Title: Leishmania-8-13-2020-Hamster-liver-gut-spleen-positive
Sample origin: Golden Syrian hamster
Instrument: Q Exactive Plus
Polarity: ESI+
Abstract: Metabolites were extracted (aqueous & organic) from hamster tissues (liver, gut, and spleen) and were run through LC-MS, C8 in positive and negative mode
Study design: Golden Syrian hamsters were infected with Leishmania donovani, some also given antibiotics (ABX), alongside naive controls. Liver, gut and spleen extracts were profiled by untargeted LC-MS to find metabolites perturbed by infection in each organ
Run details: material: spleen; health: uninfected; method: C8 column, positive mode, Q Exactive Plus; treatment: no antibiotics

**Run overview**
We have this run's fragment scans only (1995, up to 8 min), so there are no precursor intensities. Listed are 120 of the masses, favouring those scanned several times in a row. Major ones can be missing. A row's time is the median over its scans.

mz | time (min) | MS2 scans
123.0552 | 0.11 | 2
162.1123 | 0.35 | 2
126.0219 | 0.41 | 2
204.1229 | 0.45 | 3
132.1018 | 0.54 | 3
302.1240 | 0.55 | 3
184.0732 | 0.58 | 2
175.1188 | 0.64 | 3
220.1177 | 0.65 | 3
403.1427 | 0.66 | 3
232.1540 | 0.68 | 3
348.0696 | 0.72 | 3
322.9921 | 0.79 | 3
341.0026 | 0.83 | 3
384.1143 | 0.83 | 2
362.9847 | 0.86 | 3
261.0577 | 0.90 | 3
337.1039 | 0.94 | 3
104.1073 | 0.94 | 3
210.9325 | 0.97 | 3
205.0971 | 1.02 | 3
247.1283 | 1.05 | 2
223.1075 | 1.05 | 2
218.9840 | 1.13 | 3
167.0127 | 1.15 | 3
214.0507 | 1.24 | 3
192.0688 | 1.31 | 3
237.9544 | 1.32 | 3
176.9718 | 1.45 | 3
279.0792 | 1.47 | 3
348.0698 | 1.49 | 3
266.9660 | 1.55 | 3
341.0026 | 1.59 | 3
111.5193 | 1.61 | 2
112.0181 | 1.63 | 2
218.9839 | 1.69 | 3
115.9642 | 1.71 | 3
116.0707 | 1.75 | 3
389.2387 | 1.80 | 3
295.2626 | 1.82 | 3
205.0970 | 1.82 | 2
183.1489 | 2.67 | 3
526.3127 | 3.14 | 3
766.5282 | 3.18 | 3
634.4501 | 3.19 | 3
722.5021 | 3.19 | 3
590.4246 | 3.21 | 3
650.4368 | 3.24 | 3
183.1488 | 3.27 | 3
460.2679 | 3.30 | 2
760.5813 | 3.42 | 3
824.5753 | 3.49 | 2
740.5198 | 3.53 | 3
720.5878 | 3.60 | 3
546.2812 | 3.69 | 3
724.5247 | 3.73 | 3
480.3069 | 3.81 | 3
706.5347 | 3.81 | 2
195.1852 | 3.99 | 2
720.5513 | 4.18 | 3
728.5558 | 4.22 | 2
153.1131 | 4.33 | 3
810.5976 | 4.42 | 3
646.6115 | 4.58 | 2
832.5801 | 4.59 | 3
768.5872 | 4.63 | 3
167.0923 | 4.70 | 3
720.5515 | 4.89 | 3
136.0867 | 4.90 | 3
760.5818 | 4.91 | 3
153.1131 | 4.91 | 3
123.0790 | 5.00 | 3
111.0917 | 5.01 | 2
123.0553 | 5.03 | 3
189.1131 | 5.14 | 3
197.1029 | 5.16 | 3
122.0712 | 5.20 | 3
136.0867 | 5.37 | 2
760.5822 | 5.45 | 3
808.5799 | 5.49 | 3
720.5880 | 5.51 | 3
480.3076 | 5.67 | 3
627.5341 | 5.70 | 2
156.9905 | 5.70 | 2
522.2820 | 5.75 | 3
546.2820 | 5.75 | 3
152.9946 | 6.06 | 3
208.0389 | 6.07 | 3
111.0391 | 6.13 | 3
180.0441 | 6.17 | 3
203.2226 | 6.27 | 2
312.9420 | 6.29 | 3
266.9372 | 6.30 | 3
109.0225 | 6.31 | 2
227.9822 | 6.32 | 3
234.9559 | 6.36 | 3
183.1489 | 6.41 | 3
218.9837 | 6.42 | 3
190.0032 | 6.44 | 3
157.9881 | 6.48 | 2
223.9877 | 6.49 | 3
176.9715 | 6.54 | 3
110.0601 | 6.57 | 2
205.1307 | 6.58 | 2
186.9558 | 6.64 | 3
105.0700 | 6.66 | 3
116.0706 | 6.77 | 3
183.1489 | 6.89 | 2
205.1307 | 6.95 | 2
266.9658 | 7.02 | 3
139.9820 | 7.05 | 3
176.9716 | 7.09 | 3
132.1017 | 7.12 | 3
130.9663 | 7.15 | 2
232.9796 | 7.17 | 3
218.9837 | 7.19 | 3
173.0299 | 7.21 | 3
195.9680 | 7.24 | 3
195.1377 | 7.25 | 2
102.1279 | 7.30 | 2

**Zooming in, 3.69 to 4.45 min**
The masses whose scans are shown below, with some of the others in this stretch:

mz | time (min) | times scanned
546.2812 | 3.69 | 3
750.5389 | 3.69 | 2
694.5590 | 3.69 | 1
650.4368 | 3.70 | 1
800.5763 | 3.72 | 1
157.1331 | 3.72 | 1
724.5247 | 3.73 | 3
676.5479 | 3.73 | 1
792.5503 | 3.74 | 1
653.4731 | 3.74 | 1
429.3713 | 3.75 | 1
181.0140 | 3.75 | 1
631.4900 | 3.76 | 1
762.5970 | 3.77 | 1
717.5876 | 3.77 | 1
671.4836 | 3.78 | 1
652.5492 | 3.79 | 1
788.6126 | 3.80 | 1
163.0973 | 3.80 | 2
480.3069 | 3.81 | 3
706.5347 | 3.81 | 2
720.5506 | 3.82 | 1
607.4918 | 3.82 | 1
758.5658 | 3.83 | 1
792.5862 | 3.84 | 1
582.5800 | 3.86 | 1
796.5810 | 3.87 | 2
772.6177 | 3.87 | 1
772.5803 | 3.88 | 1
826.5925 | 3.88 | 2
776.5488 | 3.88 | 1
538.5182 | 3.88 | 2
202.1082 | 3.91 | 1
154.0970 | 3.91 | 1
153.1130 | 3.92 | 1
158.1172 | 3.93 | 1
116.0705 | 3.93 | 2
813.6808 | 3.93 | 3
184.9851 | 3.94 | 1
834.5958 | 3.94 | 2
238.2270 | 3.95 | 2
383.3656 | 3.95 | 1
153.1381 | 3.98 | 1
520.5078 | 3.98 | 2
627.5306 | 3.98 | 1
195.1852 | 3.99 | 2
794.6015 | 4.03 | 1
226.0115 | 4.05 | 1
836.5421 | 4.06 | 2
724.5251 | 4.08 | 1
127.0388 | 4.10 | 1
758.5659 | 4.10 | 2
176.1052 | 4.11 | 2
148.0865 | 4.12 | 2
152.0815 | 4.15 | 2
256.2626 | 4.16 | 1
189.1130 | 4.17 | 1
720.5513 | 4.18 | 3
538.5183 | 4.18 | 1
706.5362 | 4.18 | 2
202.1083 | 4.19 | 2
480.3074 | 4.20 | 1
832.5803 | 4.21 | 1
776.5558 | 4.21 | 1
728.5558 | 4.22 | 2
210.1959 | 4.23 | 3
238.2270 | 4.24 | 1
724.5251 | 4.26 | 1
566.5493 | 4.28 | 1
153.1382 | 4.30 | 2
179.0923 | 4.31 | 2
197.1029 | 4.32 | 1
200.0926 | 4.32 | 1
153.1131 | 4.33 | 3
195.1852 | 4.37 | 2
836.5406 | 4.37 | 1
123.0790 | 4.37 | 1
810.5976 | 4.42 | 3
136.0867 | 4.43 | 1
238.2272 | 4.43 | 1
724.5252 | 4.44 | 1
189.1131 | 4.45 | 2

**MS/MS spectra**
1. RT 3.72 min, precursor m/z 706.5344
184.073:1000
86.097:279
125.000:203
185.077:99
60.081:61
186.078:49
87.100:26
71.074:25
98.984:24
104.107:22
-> [M+H]+ of PC 30:0, C38H76NO8P (rule-based lipid annotation).
Peak formulas, by exact mass:
  184.073: C5H15NO4P+
  125.000: C2H6O4P+
  86.097: C5H12N+
  60.081: C3H10N+

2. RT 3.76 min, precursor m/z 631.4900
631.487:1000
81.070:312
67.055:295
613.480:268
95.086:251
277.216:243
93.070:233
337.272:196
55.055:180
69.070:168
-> Neutral losses: H2O to 613.480. Fragments with one fitting formula: 95.086 C7H11+, 93.070 C7H9+, 81.070 C6H9+, 69.070 C5H9+, 67.055 C5H7+, 55.055 C4H7+. Tentative formulas, best first: C34H67N2O8+, score 0.38; C37H68NaO6+, score 0.21. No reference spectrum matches.

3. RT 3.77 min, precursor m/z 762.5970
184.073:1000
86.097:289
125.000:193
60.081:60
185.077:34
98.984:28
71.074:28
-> phosphatidylcholine; PC 34:0; C42H84NO8P; [M+H]+. Sum composition; the individual chains are not resolved.
Peak formulas, by exact mass:
  184.073: C5H15NO4P+
  125.000: C2H6O4P+
  86.097: C5H12N+
  60.081: C3H10N+

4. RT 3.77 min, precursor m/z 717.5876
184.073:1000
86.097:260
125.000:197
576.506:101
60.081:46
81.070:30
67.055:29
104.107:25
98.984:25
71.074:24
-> Level 3: SM 35:1;O2 | C40H81N2O6P | [M+H]+.
Peak formulas, by exact mass:
  184.073: C5H15NO4P+
  125.000: C2H6O4P+
  86.097: C5H12N+
  60.081: C3H10N+

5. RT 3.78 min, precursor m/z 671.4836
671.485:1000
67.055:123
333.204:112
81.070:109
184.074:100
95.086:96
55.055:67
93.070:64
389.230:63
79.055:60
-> Fragments with one fitting formula: 95.086 C7H11+, 93.070 C7H9+, 81.070 C6H9+, 79.055 C6H7+, 67.055 C5H7+, 55.055 C4H7+. No confident formula. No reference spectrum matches.

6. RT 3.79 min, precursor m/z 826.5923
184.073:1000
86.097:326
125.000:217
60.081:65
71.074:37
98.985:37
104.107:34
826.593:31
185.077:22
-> C46H85NO9P+; most likely C46H84NO9P as [M+H]+. No structure assigned. Confidence 0.87. Likely class: Glycerophospholipids.
Peak formulas, by exact mass:
  826.593: C46H85NO9P+ (precursor)
  184.073: C5H15NO4P+
  125.000: C2H6O4P+
  86.097: C5H12N+
  60.081: C3H10N+

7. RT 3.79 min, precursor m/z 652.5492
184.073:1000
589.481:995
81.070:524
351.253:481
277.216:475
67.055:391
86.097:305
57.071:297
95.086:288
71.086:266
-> Fragments with one fitting formula: 95.086 C7H11+, 86.097 C5H12N+, 81.070 C6H9+, 71.086 C5H11+, 67.055 C5H7+, 57.071 C4H9+. No confident formula. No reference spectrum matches.

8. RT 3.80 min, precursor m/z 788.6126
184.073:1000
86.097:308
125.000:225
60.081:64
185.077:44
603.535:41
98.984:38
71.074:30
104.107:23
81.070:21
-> [M+H]+ of PC 36:1, C44H86NO8P (rule-based lipid annotation).
Peak formulas, by exact mass:
  603.535: C39H71O4+
  184.073: C5H15NO4P+
  125.000: C2H6O4P+
  86.097: C5H12N+
  60.081: C3H10N+

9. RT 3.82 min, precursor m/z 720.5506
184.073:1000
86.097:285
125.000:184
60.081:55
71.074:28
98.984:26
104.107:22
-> [M+H]+ of PC 31:0, C39H78NO8P (rule-based lipid annotation). Only the total of carbons and double bonds is known.
Peak formulas, by exact mass:
  184.073: C5H15NO4P+
  125.000: C2H6O4P+
  86.097: C5H12N+
  60.081: C3H10N+

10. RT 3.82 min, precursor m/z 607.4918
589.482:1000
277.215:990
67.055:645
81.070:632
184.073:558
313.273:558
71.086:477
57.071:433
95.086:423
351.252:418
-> Best formula C37H66O6 as [M+H]+; not identified further.
Peak formulas, by exact mass:
  589.482: C37H65O5+ loss of H2O
  351.252: C21H35O4+
  313.273: C19H37O3+
  277.215: C18H29O2+
  95.086: C7H11+
  81.070: C6H9+
  71.086: C5H11+
  67.055: C5H7+
  57.071: C4H9+

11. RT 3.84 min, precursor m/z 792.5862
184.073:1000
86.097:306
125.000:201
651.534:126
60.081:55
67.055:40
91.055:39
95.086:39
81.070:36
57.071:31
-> Lipid: PC O-38:6 (C46H82NO7P, [M+H]+). Only the total of carbons and double bonds is known.
Peak formulas, by exact mass:
  184.073: C5H15NO4P+
  125.000: C2H6O4P+
  86.097: C5H12N+
  67.055: C5H7+
  60.081: C3H10N+

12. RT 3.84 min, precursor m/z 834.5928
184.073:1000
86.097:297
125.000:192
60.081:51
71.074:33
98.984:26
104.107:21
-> Lipid PC 40:6 (C48H84NO8P, [M+H]+); chains and positions are not fixed. Confidence 0.98.
Peak formulas, by exact mass:
  184.073: C5H15NO4P+
  125.000: C2H6O4P+
  86.097: C5H12N+
  60.081: C3H10N+

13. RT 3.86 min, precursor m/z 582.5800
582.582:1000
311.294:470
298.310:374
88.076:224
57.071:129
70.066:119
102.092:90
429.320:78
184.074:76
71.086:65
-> The ion is C37H76NO3+. Confidence 0.98.
Peak formulas, by exact mass:
  582.582: C37H76NO3+ (precursor)
  311.294: C20H39O2+
  298.310: C19H40NO+
  71.086: C5H11+
  57.071: C4H9+

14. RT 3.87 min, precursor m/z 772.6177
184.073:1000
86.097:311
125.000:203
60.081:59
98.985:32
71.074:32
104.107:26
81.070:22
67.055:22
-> Lipid: PC O-36:2 (C44H86NO7P, [M+H]+).
Peak formulas, by exact mass:
  184.073: C5H15NO4P+
  125.000: C2H6O4P+
  86.097: C5H12N+
  60.081: C3H10N+

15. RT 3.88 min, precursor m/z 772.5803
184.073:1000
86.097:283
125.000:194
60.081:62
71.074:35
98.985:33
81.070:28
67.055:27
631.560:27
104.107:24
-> The ion is C43H83NO8P+. Confidence 0.99.
Peak formulas, by exact mass:
  184.073: C5H15NO4P+
  125.000: C2H6O4P+
  86.097: C5H12N+
  60.081: C3H10N+

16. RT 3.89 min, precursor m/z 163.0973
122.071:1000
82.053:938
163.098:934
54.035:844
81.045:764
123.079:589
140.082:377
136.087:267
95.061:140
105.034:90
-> The ion is C8H11N4+. Confidence 1.00.
Peak formulas, by exact mass:
  163.098: C8H11N4+ (precursor)
  136.087: C7H10N3+ loss of HCN
  123.079: C6H9N3+•
  122.071: C6H8N3+ loss of C2H3N
  95.061: C5H7N2+ loss of C3H4N2
  81.045: C4H5N2+ loss of C4H6N2
  54.035: C3H4N+

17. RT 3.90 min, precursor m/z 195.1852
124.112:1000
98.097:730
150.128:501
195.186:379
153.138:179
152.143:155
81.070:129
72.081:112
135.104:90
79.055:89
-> The ion is C12H23N2+. Confidence 0.98.
Peak formulas, by exact mass:
  195.186: C12H23N2+ (precursor)
  153.138: C9H17N2+ loss of C3H6
  152.143: C10H18N+ loss of C2H5N
  150.128: C10H16N+ loss of C2H7N
  124.112: C8H14N+ loss of C4H9N
  98.097: C6H12N+ loss of C6H11N
  81.070: C6H9+
  79.055: C6H7+
  72.081: C4H10N+

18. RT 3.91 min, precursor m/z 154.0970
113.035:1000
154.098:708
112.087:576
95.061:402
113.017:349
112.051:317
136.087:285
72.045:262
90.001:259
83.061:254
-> C7H12N3O+; most likely C7H11N3O as [M+H]+. No structure assigned. Confidence 0.86.
Ranked candidates for C7H11N3O [M+H]+:
  43% N-Acetylhistamine, CC(=O)NCCc1c[nH]cn1
  57% other
Peak formulas, by exact mass:
  154.098: C7H12N3O+ (precursor)
  136.087: C7H10N3+ loss of H2O
  112.087: C5H10N3+ loss of C2H2O
  112.051: C4H6N3O+ loss of C3H6
  95.061: C5H7N2+ loss of C2H5NO
  83.061: C4H7N2+ loss of C3H5NO
  72.045: C3H6NO+ loss of C4H6N2

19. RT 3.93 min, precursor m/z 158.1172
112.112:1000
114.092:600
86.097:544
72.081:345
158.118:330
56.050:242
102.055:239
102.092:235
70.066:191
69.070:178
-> C8H16NO2+; most likely C8H15NO2 as [M+H]+. No structure assigned. Confidence 0.84.
Ranked candidates for C8H15NO2 [M+H]+:
  12% 2-(ethenylamino)-4-methylpentanoic acid, C=CNC(CC(C)C)C(=O)O
  4% 2-methyl-4-(2-methylpropyl)-1,3-oxazolidin-5-one, CC(C)CC1NC(C)OC1=O
  84% other
Peak formulas, by exact mass:
  158.118: C8H16NO2+ (precursor)
  114.092: C6H12NO+ loss of C2H4O
  112.112: C7H14N+ loss of CH2O2
  102.092: C5H12NO+ loss of C3H4O
  102.055: C4H8NO2+ loss of C4H8
  86.097: C5H12N+ loss of C3H4O2
  72.081: C4H10N+ loss of C4H6O2
  70.066: C4H8N+ loss of C4H8O2
  69.070: C5H9+ loss of C3H7NO2
  56.050: C3H6N+

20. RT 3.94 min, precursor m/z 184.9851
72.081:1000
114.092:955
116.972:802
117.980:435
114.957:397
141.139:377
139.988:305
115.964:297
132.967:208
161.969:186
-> Likely inorganic or metal-containing ion. This scan alone may not settle the call. Confidence 0.78.

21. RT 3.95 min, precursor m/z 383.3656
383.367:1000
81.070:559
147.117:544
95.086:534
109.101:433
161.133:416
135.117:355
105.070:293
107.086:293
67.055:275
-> The ion is C28H47+. Confidence 1.00. Likely class: Steroids and steroid derivatives.
Ranked candidates:
  26% Campesterol, CC(C)C(C)CCC(C)C1CCC2C3CC=C4CC(O)CCC4(C)C3CCC12C as [M+H-H2O]+
  4% 6alpha-hydroxycampestanol, CC(C)C(C)CCC(C)C1CCC2C3CC(O)C4CC(O)CCC4(C)C3CCC12C as [M+H-2H2O]+
  70% other
Peak formulas, by exact mass:
  383.367: C28H47+ (precursor)
  161.133: C12H17+
  147.117: C11H15+
  135.117: C10H15+
  109.101: C8H13+
  107.086: C8H11+
  105.070: C8H9+
  95.086: C7H11+
  81.070: C6H9+
  67.055: C5H7+

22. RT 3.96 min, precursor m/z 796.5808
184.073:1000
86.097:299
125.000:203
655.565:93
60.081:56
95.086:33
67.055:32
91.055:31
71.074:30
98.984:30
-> The ion is C45H83NO8P+. Confidence 0.94. Likely class: Glycerophospholipids.
Peak formulas, by exact mass:
  655.565: C43H75O4+
  184.073: C5H15NO4P+
  125.000: C2H6O4P+
  86.097: C5H12N+
  60.081: C3H10N+

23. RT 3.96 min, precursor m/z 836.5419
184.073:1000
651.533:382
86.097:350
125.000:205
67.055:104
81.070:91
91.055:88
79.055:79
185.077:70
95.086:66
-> C46H79NO10P+; most likely C46H78NO10P as [M+H]+. No structure assigned. Confidence 0.87. Likely class: Glycerophospholipids. This scan alone may not settle the call.
Peak formulas, by exact mass:
  184.073: C5H15NO4P+
  125.000: C2H6O4P+
  95.086: C7H11+
  91.055: C7H7+
  86.097: C5H12N+
  81.070: C6H9+
  79.055: C6H7+
  67.055: C5H7+

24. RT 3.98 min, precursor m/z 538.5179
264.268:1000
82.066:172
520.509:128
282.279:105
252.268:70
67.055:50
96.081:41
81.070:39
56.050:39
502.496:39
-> The fragments point to ceramide: Cer 18:1;O2/16:0, C34H67NO3, [M+H]+.
Peak formulas, by exact mass:
  520.509: C34H66NO2+ loss of H2O
  282.279: C18H36NO+
  264.268: C18H34N+
  252.268: C17H34N+
  96.081: C6H10N+
  82.066: C5H8N+
  67.055: C5H7+

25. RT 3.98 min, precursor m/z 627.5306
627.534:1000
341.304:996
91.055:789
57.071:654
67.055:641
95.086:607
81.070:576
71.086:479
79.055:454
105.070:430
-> Best ion formula, uncertain: C41H71O4+. Confidence 0.51.
Peak formulas, by exact mass:
  627.534: C41H71O4+ (precursor)
  341.304: C21H41O3+
  105.070: C8H9+
  95.086: C7H11+
  91.055: C7H7+
  81.070: C6H9+
  79.055: C6H7+
  71.086: C5H11+
  67.055: C5H7+
  57.071: C4H9+

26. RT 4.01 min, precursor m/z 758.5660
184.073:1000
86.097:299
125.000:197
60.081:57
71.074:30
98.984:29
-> Level 3: PC 34:2 | C42H80NO8P | [M+H]+.
Peak formulas, by exact mass:
  184.073: C5H15NO4P+
  125.000: C2H6O4P+
  86.097: C5H12N+
  60.081: C3H10N+

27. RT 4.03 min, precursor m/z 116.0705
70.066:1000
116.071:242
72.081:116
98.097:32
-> Likely Proline, O=C(O)C1CCCN1 (C5H9NO2, [M+H]+). Confidence 0.80.
Ranked candidates for C5H9NO2 [M+H]+:
  80% Proline, O=C(O)C1CCCN1
  20% other
Peak formulas, by exact mass:
  116.071: C5H10NO2+ (precursor)
  72.081: C4H10N+ loss of CO2
  70.066: C4H8N+ pyrrolinium (proline/pyrrolidine immonium)

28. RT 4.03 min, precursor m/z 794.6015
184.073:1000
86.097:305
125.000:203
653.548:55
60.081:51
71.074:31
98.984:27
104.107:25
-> [M+H]+ of PC O-38:5, C46H84NO7P (rule-based lipid annotation). Sum composition; the individual chains are not resolved.
Peak formulas, by exact mass:
  184.073: C5H15NO4P+
  125.000: C2H6O4P+
  86.097: C5H12N+
  60.081: C3H10N+

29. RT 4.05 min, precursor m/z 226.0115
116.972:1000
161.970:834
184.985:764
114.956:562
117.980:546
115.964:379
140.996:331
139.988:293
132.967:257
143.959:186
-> Likely inorganic or metal-containing ion. Confidence 0.80.

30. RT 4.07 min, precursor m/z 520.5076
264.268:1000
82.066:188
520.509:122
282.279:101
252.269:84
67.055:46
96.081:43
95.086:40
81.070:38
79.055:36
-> Cer 18:1;O2/16:0, C34H67NO3, [M+H-H2O]+; ceramide by its class-specific fragments.
Peak formulas, by exact mass:
  520.509: C34H66NO2+ (precursor)
  282.279: C18H36NO+
  264.268: C18H34N+
  252.269: C17H34N+
  96.081: C6H10N+
  82.066: C5H8N+
  67.055: C5H7+

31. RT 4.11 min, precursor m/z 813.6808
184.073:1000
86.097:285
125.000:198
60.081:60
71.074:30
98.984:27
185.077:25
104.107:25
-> sphingomyelin; SM 42:2;O2; C47H93N2O6P; [M+H]+.
Peak formulas, by exact mass:
  184.073: C5H15NO4P+
  125.000: C2H6O4P+
  86.097: C5H12N+
  60.081: C3H10N+

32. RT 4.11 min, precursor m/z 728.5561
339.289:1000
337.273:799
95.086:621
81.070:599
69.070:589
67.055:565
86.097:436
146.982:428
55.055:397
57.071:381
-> The ion is C41H79NO7P+. Confidence 1.00. Likely class: Glycerophospholipids.
Peak formulas, by exact mass:
  339.289: C21H39O3+
  337.273: C21H37O3+
  95.086: C7H11+
  86.097: C5H12N+
  81.070: C6H9+
  69.070: C5H9+
  67.055: C5H7+
  57.071: C4H9+
  55.055: C4H7+

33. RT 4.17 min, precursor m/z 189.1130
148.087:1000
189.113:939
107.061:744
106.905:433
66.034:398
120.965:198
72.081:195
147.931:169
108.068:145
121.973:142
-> The ion is C10H13N4+. Confidence 1.00.
Peak formulas, by exact mass:
  189.113: C10H13N4+ (precursor)
  148.087: C8H10N3+ loss of C2H3N
  108.068: C6H8N2+•
  107.061: C6H7N2+ loss of C4H6N2
  72.081: C4H10N+
  66.034: C4H4N+

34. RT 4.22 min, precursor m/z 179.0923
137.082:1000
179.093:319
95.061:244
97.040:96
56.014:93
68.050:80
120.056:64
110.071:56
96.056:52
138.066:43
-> The ion is C8H11N4O+. Confidence 1.00. Likely class: Azoles.
Peak formulas, by exact mass:
  179.093: C8H11N4O+ (precursor)
  138.066: C6H8N3O+ loss of C2H3N
  137.082: C6H9N4+ loss of C2H2O
  120.056: C6H6N3+ loss of C2H5NO
  110.071: C5H8N3+ loss of C3H3NO
  97.040: C4H5N2O+ loss of C4H6N2
  96.056: C4H6N3+ loss of C4H5NO
  95.061: C5H7N2+ loss of C3H4N2O
  68.050: C4H6N+
  56.014: C2H2NO+

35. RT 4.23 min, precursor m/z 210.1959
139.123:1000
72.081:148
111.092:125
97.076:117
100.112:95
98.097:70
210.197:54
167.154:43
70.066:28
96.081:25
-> The ion is C12H24N3+. Confidence 0.98.
Peak formulas, by exact mass:
  210.197: C12H24N3+ (precursor)
  167.154: C10H19N2+ loss of C2H5N
  139.123: C8H15N2+ loss of C4H9N
  111.092: C6H11N2+ loss of C6H13N
  100.112: C6H14N+
  98.097: C6H12N+
  97.076: C5H9N2+
  72.081: C4H10N+

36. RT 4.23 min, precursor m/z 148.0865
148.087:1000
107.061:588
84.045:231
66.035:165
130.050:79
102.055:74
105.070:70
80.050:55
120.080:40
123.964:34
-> The ion is C8H10N3+. Confidence 1.00.
Peak formulas, by exact mass:
  148.087: C8H10N3+ (precursor)
  107.061: C6H7N2+ loss of C2H3N
  80.050: C5H6N+ loss of C3H4N2
  66.035: C4H4N+ loss of C4H6N2

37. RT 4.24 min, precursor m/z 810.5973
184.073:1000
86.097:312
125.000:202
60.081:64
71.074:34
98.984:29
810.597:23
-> Level 3: PC 38:4 | C46H84NO8P | [M+H]+.
Peak formulas, by exact mass:
  810.597: C46H85NO8P+ (precursor)
  184.073: C5H15NO4P+
  125.000: C2H6O4P+
  86.097: C5H12N+
  60.081: C3H10N+

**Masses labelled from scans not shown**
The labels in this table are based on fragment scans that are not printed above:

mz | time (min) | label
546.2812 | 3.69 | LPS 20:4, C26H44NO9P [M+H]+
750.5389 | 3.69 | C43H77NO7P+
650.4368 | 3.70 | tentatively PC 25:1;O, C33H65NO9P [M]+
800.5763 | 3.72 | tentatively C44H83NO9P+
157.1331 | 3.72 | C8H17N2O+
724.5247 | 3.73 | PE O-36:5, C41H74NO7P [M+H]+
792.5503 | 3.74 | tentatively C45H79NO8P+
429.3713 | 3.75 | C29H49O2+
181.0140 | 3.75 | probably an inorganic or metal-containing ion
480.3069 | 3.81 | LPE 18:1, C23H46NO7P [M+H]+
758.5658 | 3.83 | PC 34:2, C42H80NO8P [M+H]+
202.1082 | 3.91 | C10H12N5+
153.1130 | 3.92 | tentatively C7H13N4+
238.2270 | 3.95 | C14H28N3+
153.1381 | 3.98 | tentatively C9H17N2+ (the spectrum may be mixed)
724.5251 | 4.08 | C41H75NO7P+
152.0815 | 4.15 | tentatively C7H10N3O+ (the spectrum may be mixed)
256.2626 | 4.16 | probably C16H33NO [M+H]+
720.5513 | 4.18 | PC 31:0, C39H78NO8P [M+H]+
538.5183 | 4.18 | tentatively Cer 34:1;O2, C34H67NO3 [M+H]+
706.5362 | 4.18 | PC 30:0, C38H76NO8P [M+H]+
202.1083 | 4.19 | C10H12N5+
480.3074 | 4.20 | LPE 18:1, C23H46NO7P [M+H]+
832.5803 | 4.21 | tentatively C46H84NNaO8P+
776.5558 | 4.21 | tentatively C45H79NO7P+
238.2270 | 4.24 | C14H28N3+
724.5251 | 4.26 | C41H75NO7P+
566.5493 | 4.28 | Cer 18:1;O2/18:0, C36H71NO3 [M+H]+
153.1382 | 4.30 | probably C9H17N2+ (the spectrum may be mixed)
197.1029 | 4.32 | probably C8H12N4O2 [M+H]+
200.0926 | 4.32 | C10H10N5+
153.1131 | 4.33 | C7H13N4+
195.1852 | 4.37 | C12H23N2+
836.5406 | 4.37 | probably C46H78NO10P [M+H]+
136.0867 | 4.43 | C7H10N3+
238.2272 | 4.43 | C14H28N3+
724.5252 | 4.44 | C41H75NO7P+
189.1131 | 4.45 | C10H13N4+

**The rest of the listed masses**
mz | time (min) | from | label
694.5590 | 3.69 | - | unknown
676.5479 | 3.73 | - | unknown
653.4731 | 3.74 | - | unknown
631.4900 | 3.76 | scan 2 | unknown
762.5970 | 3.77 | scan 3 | PC 34:0, C42H84NO8P [M+H]+
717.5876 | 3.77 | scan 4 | SM 35:1;O2, C40H81N2O6P [M+H]+
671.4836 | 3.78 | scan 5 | unknown
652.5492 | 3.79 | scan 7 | unknown
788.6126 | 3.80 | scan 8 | PC 36:1, C44H86NO8P [M+H]+
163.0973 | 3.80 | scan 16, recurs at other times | C8H11N4+ (perhaps background, or a peak's tail)
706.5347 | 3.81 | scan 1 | PC 30:0, C38H76NO8P [M+H]+
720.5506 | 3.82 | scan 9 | PC 31:0, C39H78NO8P [M+H]+
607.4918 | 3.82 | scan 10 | probably C37H66O6 [M+H]+
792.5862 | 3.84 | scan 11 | PC O-38:6, C46H82NO7P [M+H]+
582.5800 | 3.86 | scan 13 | C37H76NO3+
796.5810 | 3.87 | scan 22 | C45H83NO8P+
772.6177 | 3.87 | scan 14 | PC O-36:2, C44H86NO7P [M+H]+
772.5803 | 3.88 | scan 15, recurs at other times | C43H83NO8P+ (perhaps background, or a peak's tail)
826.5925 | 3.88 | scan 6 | probably C46H84NO9P [M+H]+
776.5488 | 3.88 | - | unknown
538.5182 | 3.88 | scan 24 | Cer 18:1;O2/16:0, C34H67NO3 [M+H]+
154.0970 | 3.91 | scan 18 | probably C7H11N3O [M+H]+
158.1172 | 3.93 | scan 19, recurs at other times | probably C8H15NO2 [M+H]+ (perhaps background, or a peak's tail)
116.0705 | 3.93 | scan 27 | likely Proline, C5H9NO2 [M+H]+
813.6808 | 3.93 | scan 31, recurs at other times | SM 42:2;O2, C47H93N2O6P [M+H]+ (perhaps background, or a peak's tail)
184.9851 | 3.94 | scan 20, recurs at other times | probably an inorganic or metal-containing ion (perhaps background, or a peak's tail)
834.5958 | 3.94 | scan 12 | PC 40:6, C48H84NO8P [M+H]+
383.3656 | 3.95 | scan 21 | C28H47+
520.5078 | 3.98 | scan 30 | Cer 18:1;O2/16:0, C34H67NO3 [M+H-H2O]+
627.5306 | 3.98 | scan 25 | tentatively C41H71O4+
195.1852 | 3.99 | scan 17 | C12H23N2+
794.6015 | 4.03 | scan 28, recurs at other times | PC O-38:5, C46H84NO7P [M+H]+ (perhaps background, or a peak's tail)
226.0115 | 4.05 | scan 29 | probably an inorganic or metal-containing ion
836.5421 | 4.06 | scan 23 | probably C46H78NO10P [M+H]+
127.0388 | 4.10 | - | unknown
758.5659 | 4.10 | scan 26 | PC 34:2, C42H80NO8P [M+H]+
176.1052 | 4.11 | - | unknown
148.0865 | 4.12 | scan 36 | C8H10N3+
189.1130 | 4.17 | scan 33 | C10H13N4+
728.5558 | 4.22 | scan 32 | C41H79NO7P+
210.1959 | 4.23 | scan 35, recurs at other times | C12H24N3+ (perhaps background, or a peak's tail)
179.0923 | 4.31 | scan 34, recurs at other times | C8H11N4O+ (perhaps background, or a peak's tail)
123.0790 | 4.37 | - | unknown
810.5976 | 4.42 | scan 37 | PC 38:4, C46H84NO8P [M+H]+